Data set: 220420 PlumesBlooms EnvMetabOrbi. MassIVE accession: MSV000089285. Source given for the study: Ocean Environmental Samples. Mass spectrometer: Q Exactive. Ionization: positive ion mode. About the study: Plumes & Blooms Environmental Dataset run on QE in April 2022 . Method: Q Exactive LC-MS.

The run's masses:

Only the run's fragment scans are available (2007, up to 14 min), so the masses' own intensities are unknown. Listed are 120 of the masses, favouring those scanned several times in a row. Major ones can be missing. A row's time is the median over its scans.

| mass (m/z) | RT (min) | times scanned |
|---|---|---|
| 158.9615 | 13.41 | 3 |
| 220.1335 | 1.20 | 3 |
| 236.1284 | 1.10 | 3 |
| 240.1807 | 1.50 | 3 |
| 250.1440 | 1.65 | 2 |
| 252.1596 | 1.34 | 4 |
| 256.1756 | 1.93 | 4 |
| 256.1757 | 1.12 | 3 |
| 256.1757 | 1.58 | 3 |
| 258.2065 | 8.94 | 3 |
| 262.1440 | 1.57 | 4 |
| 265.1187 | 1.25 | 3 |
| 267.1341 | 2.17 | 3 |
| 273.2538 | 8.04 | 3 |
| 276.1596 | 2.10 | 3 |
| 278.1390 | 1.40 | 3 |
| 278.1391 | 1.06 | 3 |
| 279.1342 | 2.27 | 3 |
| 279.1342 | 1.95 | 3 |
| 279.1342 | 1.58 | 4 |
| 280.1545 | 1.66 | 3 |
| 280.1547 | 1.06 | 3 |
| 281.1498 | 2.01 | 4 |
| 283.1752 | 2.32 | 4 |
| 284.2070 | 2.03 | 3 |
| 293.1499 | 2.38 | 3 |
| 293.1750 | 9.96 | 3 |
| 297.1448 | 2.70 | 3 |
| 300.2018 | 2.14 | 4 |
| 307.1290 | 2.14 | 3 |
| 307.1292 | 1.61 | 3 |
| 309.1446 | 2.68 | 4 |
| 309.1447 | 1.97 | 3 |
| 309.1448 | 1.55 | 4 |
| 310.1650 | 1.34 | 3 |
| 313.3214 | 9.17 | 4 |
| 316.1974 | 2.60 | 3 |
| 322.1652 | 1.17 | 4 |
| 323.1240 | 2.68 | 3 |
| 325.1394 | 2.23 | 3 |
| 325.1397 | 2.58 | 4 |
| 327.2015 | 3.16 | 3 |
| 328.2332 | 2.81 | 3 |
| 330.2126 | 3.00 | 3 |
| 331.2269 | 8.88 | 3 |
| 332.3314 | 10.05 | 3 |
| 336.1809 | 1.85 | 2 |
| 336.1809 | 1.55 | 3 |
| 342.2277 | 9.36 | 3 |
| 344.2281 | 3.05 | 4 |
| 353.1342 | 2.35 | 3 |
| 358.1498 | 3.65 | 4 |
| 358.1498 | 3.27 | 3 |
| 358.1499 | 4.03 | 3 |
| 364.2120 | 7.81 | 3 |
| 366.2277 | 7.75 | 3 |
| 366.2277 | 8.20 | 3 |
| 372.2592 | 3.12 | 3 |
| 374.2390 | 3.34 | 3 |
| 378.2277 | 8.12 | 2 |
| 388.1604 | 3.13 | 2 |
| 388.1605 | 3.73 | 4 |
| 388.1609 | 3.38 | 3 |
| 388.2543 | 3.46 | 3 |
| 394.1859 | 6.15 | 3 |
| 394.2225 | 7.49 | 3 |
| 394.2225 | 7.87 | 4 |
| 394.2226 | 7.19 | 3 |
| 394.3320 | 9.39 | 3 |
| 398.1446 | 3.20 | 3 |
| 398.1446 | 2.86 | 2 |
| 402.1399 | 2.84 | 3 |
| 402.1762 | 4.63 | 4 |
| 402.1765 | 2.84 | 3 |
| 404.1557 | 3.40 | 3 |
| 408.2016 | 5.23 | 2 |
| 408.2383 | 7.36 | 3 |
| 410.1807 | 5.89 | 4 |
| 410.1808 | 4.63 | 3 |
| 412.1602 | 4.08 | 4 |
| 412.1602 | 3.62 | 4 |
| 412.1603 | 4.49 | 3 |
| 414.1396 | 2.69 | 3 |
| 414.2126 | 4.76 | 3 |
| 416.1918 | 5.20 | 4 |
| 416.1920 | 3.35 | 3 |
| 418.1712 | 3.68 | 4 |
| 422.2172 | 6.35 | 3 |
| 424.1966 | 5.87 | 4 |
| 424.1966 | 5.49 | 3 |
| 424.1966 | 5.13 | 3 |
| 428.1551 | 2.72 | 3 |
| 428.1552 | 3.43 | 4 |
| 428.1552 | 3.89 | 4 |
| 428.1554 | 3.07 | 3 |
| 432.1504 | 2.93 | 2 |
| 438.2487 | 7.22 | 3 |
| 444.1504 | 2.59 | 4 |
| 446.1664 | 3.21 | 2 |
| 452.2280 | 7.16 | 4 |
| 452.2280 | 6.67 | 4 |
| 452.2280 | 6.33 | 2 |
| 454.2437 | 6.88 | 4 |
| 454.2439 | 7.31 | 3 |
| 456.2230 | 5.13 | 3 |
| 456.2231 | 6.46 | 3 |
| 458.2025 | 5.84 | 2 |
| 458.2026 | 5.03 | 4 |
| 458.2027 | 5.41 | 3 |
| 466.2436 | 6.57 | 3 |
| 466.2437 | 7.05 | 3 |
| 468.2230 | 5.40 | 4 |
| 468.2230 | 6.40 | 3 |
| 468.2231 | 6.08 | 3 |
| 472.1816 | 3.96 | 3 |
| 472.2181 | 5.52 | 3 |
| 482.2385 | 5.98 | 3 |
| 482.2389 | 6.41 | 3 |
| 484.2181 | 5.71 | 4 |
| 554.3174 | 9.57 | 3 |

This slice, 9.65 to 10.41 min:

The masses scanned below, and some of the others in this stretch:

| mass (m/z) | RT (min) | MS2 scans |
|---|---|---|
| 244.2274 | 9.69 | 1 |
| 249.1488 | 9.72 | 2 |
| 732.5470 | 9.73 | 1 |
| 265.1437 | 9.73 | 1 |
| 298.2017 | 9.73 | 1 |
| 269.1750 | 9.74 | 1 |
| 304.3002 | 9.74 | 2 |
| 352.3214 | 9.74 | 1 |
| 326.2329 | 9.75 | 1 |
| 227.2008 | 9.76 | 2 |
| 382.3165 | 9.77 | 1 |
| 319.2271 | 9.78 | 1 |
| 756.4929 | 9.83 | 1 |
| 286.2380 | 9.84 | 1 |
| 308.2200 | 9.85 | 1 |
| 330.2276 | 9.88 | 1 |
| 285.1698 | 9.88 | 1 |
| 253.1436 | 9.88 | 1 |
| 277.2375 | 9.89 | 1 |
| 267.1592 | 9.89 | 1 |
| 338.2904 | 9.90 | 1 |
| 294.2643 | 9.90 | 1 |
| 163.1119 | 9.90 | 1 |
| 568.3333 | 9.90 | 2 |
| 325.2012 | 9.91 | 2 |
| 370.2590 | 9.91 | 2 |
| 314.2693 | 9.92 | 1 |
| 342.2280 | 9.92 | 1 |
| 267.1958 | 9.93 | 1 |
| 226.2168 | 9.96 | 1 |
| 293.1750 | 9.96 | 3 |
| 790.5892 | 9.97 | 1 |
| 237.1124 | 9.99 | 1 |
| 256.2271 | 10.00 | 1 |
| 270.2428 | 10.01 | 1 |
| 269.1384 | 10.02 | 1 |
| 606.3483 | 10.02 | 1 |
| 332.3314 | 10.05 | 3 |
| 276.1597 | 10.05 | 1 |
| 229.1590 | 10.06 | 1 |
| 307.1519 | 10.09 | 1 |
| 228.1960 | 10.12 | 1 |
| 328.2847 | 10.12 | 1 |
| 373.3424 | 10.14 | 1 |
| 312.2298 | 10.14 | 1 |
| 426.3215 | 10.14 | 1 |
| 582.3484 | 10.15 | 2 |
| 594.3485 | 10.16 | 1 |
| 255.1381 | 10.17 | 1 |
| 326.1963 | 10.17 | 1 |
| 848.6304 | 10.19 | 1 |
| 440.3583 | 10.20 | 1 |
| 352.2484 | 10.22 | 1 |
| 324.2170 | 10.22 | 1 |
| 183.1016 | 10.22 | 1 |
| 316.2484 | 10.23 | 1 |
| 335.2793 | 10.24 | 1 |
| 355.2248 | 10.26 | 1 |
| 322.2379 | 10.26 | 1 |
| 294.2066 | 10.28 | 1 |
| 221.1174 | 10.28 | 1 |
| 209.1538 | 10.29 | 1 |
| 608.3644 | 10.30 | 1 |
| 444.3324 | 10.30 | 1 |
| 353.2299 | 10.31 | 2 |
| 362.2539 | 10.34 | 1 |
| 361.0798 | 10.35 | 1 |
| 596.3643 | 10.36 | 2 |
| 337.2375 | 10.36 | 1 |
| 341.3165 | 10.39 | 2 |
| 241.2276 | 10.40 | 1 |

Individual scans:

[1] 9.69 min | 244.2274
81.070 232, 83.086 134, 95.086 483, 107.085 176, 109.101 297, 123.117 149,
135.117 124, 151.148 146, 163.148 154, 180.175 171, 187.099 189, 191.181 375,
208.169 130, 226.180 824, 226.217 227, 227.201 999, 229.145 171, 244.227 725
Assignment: [M+H]+ of C14H29NO2; a weak lead is N-lauroylethanolamine, CCCCCCCCCCCC(=O)NCCO or something close to it.
Annotated peaks:
244.227 precursor
227.201 C14H27O2+ (loss of NH3)
226.217 C14H28NO+ (loss of H2O)
180.175 C12H22N+
163.148 C12H19+
151.148 C11H19+
123.117 C9H15+
109.101 C8H13+
107.085 C8H11+
95.086 C7H11+
83.086 C6H11+
81.070 C6H9+

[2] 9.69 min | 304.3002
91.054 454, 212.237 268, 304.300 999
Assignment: Benzododecinium, CCCCCCCCCCCC[N+](C)(C)Cc1ccccc1 or a close isomer (C21H38N, [M]+). Class: Benzene and substituted derivatives.
Annotated peaks:
304.300 precursor
212.237 C14H30N+ (loss of C7H8)
91.054 C7H7+

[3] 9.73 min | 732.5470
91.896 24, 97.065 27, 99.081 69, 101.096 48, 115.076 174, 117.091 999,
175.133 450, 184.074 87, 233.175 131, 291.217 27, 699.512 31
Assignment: Likely PPG (12), CC(O)COC(C)COC(C)COC(C)COC(C)COC(C)COC(C)COC(C)COC(C)COC(C)COC(C)COC(C)CO (C36H74O13, [M+NH4]+). Class: Organooxygen compounds.
Possible structures for C36H74O13 [M+NH4]+ (probability):
89% PPG (12), CC(O)COC(C)COC(C)COC(C)COC(C)COC(C)COC(C)COC(C)COC(C)COC(C)COC(C)COC(C)CO
11% not listed
Annotated peaks:
233.175 C12H25O4+
175.133 C9H19O3+
117.091 C6H13O2+
115.076 C6H11O2+
101.096 C6H13O+
99.081 C6H11O+

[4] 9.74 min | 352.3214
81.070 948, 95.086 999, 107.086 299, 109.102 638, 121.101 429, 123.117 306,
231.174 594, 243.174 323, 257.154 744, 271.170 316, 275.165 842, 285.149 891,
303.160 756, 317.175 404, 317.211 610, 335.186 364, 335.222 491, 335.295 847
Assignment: C22H42NO2+; most likely C22H38O2 as [M+NH4]+. No structure assigned.

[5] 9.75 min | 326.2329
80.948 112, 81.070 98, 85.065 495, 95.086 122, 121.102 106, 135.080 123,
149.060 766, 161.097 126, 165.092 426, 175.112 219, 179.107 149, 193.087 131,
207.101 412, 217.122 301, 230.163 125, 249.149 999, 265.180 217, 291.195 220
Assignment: C18H32NO4+; most likely C18H28O4 as [M+NH4]+. No structure assigned.
Annotated peaks:
291.195 C18H27O3+ (loss of H2O + NH3)
265.180 C16H25O3+ (loss of C2H7NO)
249.149 C15H21O3+
179.107 C11H15O2+
175.112 C12H15O+
165.092 C10H13O2+
161.097 C11H13O+
149.060 C9H9O2+
135.080 C9H11O+
121.102 C9H13+
95.086 C7H11+
85.065 C5H9O+
81.070 C6H9+

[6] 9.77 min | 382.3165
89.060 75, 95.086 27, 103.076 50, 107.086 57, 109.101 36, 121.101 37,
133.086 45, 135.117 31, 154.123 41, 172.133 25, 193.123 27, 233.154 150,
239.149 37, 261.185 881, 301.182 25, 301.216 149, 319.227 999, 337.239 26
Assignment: Composition C19H44NO6+; not identified further. This scan alone may not settle the call. Some main peaks are unassigned, so the spectrum may be mixed.

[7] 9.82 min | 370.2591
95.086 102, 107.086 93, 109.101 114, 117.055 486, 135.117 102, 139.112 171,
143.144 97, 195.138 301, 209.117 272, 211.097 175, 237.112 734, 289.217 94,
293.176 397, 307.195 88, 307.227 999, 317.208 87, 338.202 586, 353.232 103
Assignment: C20H36NO5+; most likely C20H32O5 as [M+NH4]+. No structure assigned.
Possible structures for C20H32O5 [M+NH4]+ (probability):
30% CC(C)CCC(=O)C1(O)C(O)=C(C(=O)C(C)C)C(=O)C1CCC(C)C
4% CC(C)CCC1C(=O)C(C(=O)C(C)C)=C(O)C(O)(CCC(C)C)C1=O
66% not listed
Annotated peaks:
353.232 C20H33O5+ (loss of NH3)
307.227 C19H31O3+ (loss of CH5NO2)
293.176 C17H25O4+
289.217 C19H29O2+
211.097 C11H15O4+
209.117 C12H17O3+
195.138 C12H19O2+
143.144 C9H19O+
139.112 C9H15O+
135.117 C10H15+
117.055 C5H9O3+
109.101 C8H13+
107.086 C8H11+
95.086 C7H11+

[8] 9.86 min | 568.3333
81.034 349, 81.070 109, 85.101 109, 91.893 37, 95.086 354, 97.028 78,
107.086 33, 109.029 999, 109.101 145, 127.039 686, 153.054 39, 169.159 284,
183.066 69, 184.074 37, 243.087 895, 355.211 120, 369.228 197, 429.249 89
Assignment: [M+NH4]+ of C26H46O12; a weak lead is CCCCCCCCCCCC(=O)OC1C(O)C(COC(C)=O)OC(OCC(O)C(O)CO)C1OC(C)=O or something close to it. Class: Saccharolipids.
Annotated peaks:
243.087 C11H15O6+
183.066 C9H11O4+
169.159 C11H21O+
127.039 C6H7O3+
109.101 C8H13+
109.029 C6H5O2+
97.028 C5H5O2+
95.086 C7H11+
85.101 C6H13+
81.070 C6H9+
81.034 C5H5O+

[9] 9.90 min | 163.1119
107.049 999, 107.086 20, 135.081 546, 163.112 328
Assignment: Composition C11H15O+; not identified further.
Annotated peaks:
163.112 precursor
135.081 C9H11O+ (loss of C2H4)
107.049 C7H7O+ (loss of C4H8)

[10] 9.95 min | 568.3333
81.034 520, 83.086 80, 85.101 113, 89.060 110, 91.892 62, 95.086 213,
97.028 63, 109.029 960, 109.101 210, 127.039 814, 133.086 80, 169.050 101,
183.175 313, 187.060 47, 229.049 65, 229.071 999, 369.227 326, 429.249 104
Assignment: C26H50NO12+; most likely C26H46O12 as [M+NH4]+. No structure assigned. Class: Saccharolipids.
Annotated peaks:
229.071 C10H13O6+
187.060 C8H11O5+
183.175 C12H23O+
169.050 C8H9O4+
133.086 C6H13O3+
127.039 C6H7O3+
109.101 C8H13+
109.029 C6H5O2+
97.028 C5H5O2+
95.086 C7H11+
89.060 C4H9O2+
85.101 C6H13+
83.086 C6H11+
81.034 C5H5O+

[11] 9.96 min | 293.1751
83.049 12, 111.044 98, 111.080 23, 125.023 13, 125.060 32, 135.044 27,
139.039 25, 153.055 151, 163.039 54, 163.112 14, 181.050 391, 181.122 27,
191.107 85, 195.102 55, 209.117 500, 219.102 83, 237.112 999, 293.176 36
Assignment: C17H25O4+; most likely C17H24O4 as [M+H]+. No structure assigned.
Annotated peaks:
293.176 precursor
237.112 C13H17O4+ (loss of C4H8)
219.102 C13H15O3+ (loss of C4H10O)
209.117 C12H17O3+ (loss of C5H8O)
195.102 C11H15O3+ (loss of C6H10O)
191.107 C12H15O2+
181.050 C9H9O4+
163.039 C9H7O3+
153.055 C8H9O3+
111.044 C6H7O2+

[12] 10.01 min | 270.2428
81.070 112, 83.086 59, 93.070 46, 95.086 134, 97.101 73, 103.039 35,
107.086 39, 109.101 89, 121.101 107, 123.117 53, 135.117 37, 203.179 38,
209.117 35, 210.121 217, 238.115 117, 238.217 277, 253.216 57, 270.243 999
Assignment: Composition C16H32NO2+; not identified further.
Annotated peaks:
270.243 precursor
253.216 C16H29O2+ (loss of NH3)
238.217 C15H28NO+ (loss of CH4O)
203.179 C15H23+
135.117 C10H15+
123.117 C9H15+
121.101 C9H13+
109.101 C8H13+
107.086 C8H11+
97.101 C7H13+
95.086 C7H11+
93.070 C7H9+
83.086 C6H11+
81.070 C6H9+

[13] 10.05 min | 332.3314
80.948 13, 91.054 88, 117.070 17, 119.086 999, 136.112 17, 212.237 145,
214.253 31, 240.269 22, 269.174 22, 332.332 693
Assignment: Composition C23H42N+; not identified further. Class: Benzene and substituted derivatives.
Annotated peaks:
332.332 precursor
212.237 C14H30N+
119.086 C9H11+
91.054 C7H7+

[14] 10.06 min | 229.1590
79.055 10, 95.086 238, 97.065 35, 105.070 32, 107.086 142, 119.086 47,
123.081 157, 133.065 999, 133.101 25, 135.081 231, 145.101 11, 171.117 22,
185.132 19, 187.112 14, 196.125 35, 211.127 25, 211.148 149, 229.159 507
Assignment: Composition C16H21O+; not identified further.
Annotated peaks:
229.159 precursor
211.148 C16H19+ (loss of H2O)
135.081 C9H11O+ (loss of C7H10)
133.065 C9H9O+ (loss of C7H12)
123.081 C8H11O+
119.086 C9H11+
107.086 C8H11+
95.086 C7H11+

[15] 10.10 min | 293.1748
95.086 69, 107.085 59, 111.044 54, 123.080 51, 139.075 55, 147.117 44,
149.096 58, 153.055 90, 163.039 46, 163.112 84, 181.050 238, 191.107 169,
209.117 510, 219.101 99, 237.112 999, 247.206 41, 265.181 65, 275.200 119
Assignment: C17H25O4+; most likely C17H24O4 as [M+H]+. No structure assigned.
Annotated peaks:
265.181 C16H25O3+ (loss of CO)
237.112 C13H17O4+ (loss of C4H8)
219.101 C13H15O3+ (loss of C4H10O)
209.117 C12H17O3+ (loss of C5H8O)
191.107 C12H15O2+
181.050 C9H9O4+
163.112 C11H15O+
163.039 C9H7O3+
153.055 C8H9O3+
149.096 C10H13O+
147.117 C11H15+
139.075 C8H11O2+
123.080 C8H11O+
111.044 C6H7O2+
107.085 C8H11+
95.086 C7H11+

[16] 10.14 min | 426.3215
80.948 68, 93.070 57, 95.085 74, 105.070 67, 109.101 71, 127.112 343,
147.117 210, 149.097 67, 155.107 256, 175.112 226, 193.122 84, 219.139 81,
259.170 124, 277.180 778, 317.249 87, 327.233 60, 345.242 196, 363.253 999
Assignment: Tentative composition C24H44NO5+.
Annotated peaks:
363.253 C22H35O4+
345.242 C22H33O3+
327.233 C22H31O2+
317.249 C21H33O2+
193.122 C12H17O2+
175.112 C12H15O+
155.107 C9H15O2+
149.097 C10H13O+
147.117 C11H15+
127.112 C8H15O+
109.101 C8H13+
105.070 C8H9+
95.085 C7H11+
93.070 C7H9+

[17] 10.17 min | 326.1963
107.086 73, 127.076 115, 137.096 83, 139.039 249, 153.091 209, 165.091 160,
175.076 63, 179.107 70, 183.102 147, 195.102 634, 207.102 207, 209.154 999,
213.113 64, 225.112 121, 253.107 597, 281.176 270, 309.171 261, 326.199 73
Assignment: C17H28NO5+; most likely C17H24O5 as [M+NH4]+. No structure assigned.
Annotated peaks:
326.199 precursor
309.171 C17H25O5+ (loss of NH3)
281.176 C16H25O4+ (loss of CH3NO)
253.107 C13H17O5+ (loss of C4H11N)
225.112 C12H17O4+
213.113 C11H17O4+
209.154 C13H21O2+
207.102 C12H15O3+
195.102 C11H15O3+
183.102 C10H15O3+
179.107 C11H15O2+
175.076 C11H11O2+
165.091 C10H13O2+
153.091 C9H13O2+
139.039 C7H7O3+
137.096 C9H13O+
127.076 C7H11O2+
107.086 C8H11+

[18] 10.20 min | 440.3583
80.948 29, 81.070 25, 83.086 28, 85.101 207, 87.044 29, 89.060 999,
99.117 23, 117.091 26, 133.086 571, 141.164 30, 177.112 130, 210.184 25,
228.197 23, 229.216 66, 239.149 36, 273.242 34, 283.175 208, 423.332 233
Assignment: C22H50NO7+; most likely C22H46O7 as [M+NH4]+. No structure assigned. Class: Organooxygen compounds.
Possible structures for C22H46O7 [M+NH4]+ (probability):
45% CCCCCCCCCCOCCOCCOCCOCCOCCOCCO
6% CC(C)CCCCCCCOCCOCCOCCOCCOCCOCCO
49% not listed
Annotated peaks:
423.332 C22H47O7+ (loss of NH3)
283.175 C12H27O7+
229.216 C14H29O2+
177.112 C8H17O4+
133.086 C6H13O3+
89.060 C4H9O2+
85.101 C6H13+

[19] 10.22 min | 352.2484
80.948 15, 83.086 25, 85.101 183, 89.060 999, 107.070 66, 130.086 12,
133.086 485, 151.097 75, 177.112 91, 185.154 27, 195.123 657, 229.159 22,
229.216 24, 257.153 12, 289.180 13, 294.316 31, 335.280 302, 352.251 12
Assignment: C20H34NO4+; most likely C20H30O4 as [M+NH4]+. No structure assigned.
Annotated peaks:
352.251 precursor
151.097 C6H15O4+
107.070 C4H11O3+
85.101 C6H13+

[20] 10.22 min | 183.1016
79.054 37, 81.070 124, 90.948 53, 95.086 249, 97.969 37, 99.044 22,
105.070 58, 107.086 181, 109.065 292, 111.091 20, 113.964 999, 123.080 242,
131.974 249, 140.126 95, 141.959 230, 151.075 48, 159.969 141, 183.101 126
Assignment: Composition C10H15O3+; not identified further. Possibly formed in the source. Some main peaks are unassigned, so the spectrum may be mixed.

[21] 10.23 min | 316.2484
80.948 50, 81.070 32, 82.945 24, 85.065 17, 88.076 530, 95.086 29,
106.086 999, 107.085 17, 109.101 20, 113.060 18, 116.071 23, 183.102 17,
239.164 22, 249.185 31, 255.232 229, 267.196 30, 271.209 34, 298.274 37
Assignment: Composition C17H34NO4+; not identified further.
Annotated peaks:
255.232 C16H31O2+ (loss of CH3NO2)
106.086 C4H12NO2+
88.076 C4H10NO+

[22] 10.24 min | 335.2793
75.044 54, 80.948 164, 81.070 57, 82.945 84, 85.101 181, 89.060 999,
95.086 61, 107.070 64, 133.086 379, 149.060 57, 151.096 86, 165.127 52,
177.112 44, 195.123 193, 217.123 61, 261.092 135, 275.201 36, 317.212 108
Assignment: C18H39O5+; most likely C18H38O5 as [M+H]+. No structure assigned. Class: Organooxygen compounds.
Possible structures for C18H38O5 [M+H]+ (probability):
44% 2-[2-[2-(2-decoxyethoxy)ethoxy]ethoxy]ethanol, CCCCCCCCCCOCCOCCOCCOCCO
4% 2-[2-[2-[2-(8-methylnonoxy)ethoxy]ethoxy]ethoxy]ethanol, CC(C)CCCCCCCOCCOCCOCCOCCO
3% 2-[2-[2-[2-(3-methylnonoxy)ethoxy]ethoxy]ethoxy]ethanol, CCCCCCC(C)CCOCCOCCOCCOCCO
49% not listed
Annotated peaks:
195.123 C8H19O5+
165.127 C11H17O+
151.096 C6H15O4+
107.070 C4H11O3+
95.086 C7H11+
85.101 C6H13+
81.070 C6H9+
75.044 C3H7O2+

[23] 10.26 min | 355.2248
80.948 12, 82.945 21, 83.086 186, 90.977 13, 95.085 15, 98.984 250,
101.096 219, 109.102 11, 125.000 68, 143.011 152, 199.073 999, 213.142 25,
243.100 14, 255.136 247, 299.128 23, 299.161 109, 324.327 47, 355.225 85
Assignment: C16H36O6P+; most likely C16H35O6P as [M+H]+. No structure assigned. Class: Organic phosphoric acids and derivatives.
Possible structures for C16H35O6P [M+H]+ (probability):
22% CCCCOCCOP(=O)(OCCCC)OCCOCCCC (in silico)
78% not listed
Annotated peaks:
355.225 precursor
299.161 C12H28O6P+ (loss of C4H8)
255.136 C10H24O5P+
199.073 C6H16O5P+
143.011 C2H8O5P+
125.000 C2H6O4P+
101.096 C6H13O+
98.984 H4O4P+
83.086 C6H11+

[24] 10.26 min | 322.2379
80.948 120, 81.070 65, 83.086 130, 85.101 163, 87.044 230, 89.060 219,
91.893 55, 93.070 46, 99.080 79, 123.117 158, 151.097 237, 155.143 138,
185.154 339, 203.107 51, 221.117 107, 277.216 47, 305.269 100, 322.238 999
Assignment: Composition C19H32NO3+; not identified further.
Annotated peaks:
322.238 precursor
277.216 C18H29O2+ (loss of CH3NO)
221.117 C13H17O3+
185.154 C11H21O2+
155.143 C10H19O+
123.117 C9H15+
99.080 C6H11O+
93.070 C7H9+
87.044 C4H7O2+
85.101 C6H13+
83.086 C6H11+
81.070 C6H9+

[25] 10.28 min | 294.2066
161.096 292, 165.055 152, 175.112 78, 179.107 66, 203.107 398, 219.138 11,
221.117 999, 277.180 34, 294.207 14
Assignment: Composition C17H28NO3+; not identified further.
Annotated peaks:
294.207 precursor
221.117 C13H17O3+ (loss of C4H11N)
179.107 C11H15O2+
175.112 C12H15O+
165.055 C9H9O3+
161.096 C11H13O+

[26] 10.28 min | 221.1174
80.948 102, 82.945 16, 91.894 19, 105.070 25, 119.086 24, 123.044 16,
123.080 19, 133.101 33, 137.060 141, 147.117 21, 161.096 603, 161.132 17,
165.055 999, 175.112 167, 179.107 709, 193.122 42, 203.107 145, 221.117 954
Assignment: Composition C13H17O3+; not identified further.
Annotated peaks:
221.117 precursor
203.107 C13H15O2+ (loss of H2O)
193.122 C12H17O2+ (loss of CO)
179.107 C11H15O2+ (loss of C2H2O)
175.112 C12H15O+ (loss of CH2O2)
165.055 C9H9O3+ (loss of C4H8)
161.096 C11H13O+ (loss of C2H4O2)
137.060 C8H9O2+ (loss of C5H8O)

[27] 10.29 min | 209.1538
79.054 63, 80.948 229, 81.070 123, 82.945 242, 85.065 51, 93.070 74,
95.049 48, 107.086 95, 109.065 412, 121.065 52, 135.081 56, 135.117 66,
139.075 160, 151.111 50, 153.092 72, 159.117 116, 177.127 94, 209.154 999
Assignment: Composition C13H21O2+; not identified further.
Possible structures (probability):
16% Methyl dihydrojasmonate, CCCCCC1C(=O)CCC1CC(=O)OC as [M+H-H2O]+
7% 5-methoxy-1,9,9-trimethylbicyclo[4.2.1]non-4-en-3-one, COC1=CC(=O)CC2(C)CCC1C2(C)C as [M+H]+
77% not listed
Annotated peaks:
209.154 precursor
177.127 C12H17O+ (loss of CH4O)
159.117 C12H15+
153.092 C9H13O2+ (loss of C4H8)
151.111 C10H15O+ (loss of C3H6O)
139.075 C8H11O2+ (loss of C5H10)
135.117 C10H15+ (loss of C3H6O2)
135.081 C9H11O+ (loss of C4H10O)
121.065 C8H9O+ (loss of C5H12O)
109.065 C7H9O+
107.086 C8H11+
95.049 C6H7O+
93.070 C7H9+
85.065 C5H9O+
81.070 C6H9+
79.054 C6H7+

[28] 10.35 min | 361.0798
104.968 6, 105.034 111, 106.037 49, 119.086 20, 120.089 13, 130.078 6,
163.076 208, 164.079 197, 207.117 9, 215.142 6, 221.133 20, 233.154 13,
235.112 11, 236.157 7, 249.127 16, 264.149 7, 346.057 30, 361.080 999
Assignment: Tentative formulas, best first: C13H18N2O8P+ 0.54. Top candidate: [M+H]+ of C13H17N2O8P. Assuming C13H18N2O8P+: assigned ions: 163.076 C10H11O2+, 119.086 C9H11+, 105.034 C7H5O+.

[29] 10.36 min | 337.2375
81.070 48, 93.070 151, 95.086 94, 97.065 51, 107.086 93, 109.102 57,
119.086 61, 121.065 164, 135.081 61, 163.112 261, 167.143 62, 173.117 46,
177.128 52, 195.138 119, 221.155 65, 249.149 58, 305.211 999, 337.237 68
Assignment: C20H33O4+; most likely C20H32O4 as [M+H]+. No structure assigned.
Annotated peaks:
337.237 precursor
305.211 C19H29O3+ (loss of CH4O)
249.149 C15H21O3+ (loss of C5H12O)
221.155 C14H21O2+
195.138 C12H19O2+
177.128 C12H17O+
173.117 C9H17O3+
167.143 C11H19O+
163.112 C11H15O+
135.081 C9H11O+
121.065 C8H9O+
119.086 C9H11+
109.102 C8H13+
107.086 C8H11+
97.065 C6H9O+
95.086 C7H11+
93.070 C7H9+
81.070 C6H9+

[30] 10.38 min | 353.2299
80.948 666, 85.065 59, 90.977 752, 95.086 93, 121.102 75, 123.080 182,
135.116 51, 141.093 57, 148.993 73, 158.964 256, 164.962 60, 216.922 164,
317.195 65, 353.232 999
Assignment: Fragments with one fitting formula: 123.080 C8H11O+, 95.086 C7H11+, 85.065 C5H9O+.

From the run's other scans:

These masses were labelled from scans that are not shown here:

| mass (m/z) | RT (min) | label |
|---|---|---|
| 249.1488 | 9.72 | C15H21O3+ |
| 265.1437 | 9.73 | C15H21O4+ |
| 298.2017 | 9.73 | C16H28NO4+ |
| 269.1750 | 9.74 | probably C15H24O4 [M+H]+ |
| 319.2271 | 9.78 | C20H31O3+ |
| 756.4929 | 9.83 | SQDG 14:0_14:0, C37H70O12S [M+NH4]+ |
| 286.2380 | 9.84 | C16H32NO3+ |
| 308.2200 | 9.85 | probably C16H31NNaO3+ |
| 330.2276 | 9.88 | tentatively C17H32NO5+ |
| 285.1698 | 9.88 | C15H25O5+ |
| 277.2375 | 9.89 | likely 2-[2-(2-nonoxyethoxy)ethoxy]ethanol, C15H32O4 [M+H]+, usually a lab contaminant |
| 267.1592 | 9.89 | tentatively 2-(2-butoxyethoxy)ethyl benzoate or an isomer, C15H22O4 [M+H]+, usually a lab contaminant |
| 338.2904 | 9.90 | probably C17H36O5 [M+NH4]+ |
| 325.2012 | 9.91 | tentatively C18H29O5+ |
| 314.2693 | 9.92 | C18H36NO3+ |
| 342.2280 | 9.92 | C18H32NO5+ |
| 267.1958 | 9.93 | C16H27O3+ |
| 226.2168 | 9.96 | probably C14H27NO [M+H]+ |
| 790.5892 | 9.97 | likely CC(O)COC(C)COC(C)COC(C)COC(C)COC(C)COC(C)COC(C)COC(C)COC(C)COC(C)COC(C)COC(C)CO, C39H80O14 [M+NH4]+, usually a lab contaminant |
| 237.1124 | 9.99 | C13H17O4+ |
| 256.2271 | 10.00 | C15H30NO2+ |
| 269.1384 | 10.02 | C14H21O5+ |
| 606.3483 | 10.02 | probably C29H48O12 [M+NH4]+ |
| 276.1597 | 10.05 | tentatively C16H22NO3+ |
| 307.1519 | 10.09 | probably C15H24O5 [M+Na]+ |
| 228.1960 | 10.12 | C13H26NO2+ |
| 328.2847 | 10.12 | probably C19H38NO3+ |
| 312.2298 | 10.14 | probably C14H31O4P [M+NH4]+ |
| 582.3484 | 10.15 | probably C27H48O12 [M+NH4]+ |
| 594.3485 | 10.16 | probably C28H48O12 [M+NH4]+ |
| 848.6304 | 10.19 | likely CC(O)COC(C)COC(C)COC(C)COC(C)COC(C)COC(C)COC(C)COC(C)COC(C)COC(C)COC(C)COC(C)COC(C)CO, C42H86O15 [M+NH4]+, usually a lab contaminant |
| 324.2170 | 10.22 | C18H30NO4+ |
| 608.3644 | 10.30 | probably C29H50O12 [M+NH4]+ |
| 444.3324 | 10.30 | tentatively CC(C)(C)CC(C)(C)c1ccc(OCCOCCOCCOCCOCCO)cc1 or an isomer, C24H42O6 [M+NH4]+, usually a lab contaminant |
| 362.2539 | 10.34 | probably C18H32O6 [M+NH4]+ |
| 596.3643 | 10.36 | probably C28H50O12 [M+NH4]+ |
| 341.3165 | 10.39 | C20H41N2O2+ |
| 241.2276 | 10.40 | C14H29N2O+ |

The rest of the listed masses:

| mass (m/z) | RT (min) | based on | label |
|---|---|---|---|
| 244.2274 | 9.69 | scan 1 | tentatively N-lauroylethanolamine or an isomer, C14H29NO2 [M+H]+ |
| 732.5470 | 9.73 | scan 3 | likely PPG (12), C36H74O13 [M+NH4]+, usually a lab contaminant |
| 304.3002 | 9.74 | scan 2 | Benzododecinium or an isomer, C21H38N [M]+, usually a lab contaminant |
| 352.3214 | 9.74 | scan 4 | probably C22H38O2 [M+NH4]+ |
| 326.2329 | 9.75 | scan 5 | probably C18H28O4 [M+NH4]+ |
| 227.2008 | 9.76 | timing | probably [M+H-NH3]+ of the molecule that gives 244.2274 (tentatively N-lauroylethanolamine or an isomer) |
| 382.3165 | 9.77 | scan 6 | probably C19H44NO6+ (the spectrum may be mixed) |
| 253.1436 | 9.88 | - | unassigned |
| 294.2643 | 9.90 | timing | probably [M+NH4]+ of the molecule that gives 277.2375 (likely 2-[2-(2-nonoxyethoxy)ethoxy]ethanol), usually a lab contaminant |
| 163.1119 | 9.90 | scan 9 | C11H15O+ |
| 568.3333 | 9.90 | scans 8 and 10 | tentatively CCCCCCCCCCCC(=O)OC1C(O)C(COC(C)=O)OC(OCC(O)C(O)CO)C1OC(C)=O or an isomer, C26H46O12 [M+NH4]+ |
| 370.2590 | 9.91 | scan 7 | probably C20H32O5 [M+NH4]+ |
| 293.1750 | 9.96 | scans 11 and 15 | probably C17H24O4 [M+H]+ |
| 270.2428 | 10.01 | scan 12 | C16H32NO2+ |
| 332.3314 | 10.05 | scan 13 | C23H42N+ |
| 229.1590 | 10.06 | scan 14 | C16H21O+ |
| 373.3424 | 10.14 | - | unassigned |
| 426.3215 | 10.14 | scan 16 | tentatively C24H44NO5+ |
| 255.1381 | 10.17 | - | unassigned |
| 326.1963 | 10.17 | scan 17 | probably C17H24O5 [M+NH4]+ |
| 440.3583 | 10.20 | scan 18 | probably C22H46O7 [M+NH4]+ |
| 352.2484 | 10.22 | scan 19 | probably C20H30O4 [M+NH4]+ |
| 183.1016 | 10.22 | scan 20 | probably C10H15O3+ (the spectrum may be mixed) |
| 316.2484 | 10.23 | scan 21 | C17H34NO4+ |
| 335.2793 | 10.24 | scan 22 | probably C18H38O5 [M+H]+ |
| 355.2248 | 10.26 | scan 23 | probably C16H35O6P [M+H]+ |
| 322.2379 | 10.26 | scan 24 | C19H32NO3+ |
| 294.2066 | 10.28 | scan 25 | C17H28NO3+ |
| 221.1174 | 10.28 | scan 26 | C13H17O3+ |
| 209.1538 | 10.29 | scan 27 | C13H21O2+ |
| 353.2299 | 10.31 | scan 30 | unassigned |
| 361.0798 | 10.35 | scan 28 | unassigned |
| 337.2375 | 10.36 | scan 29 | probably C20H32O4 [M+H]+ |

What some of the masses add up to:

- At 9.69 min, 2 masses probably come from one molecule, tentatively N-lauroylethanolamine or an isomer (C14H29NO2): 244.2274 [M+H]+ and 227.2008 [M+H-NH3]+.
- At 9.89 min, 2 masses probably come from one molecule, likely 2-[2-(2-nonoxyethoxy)ethoxy]ethanol (C15H32O4), usually a lab contaminant: 277.2375 [M+H]+ and 294.2643 [M+NH4]+.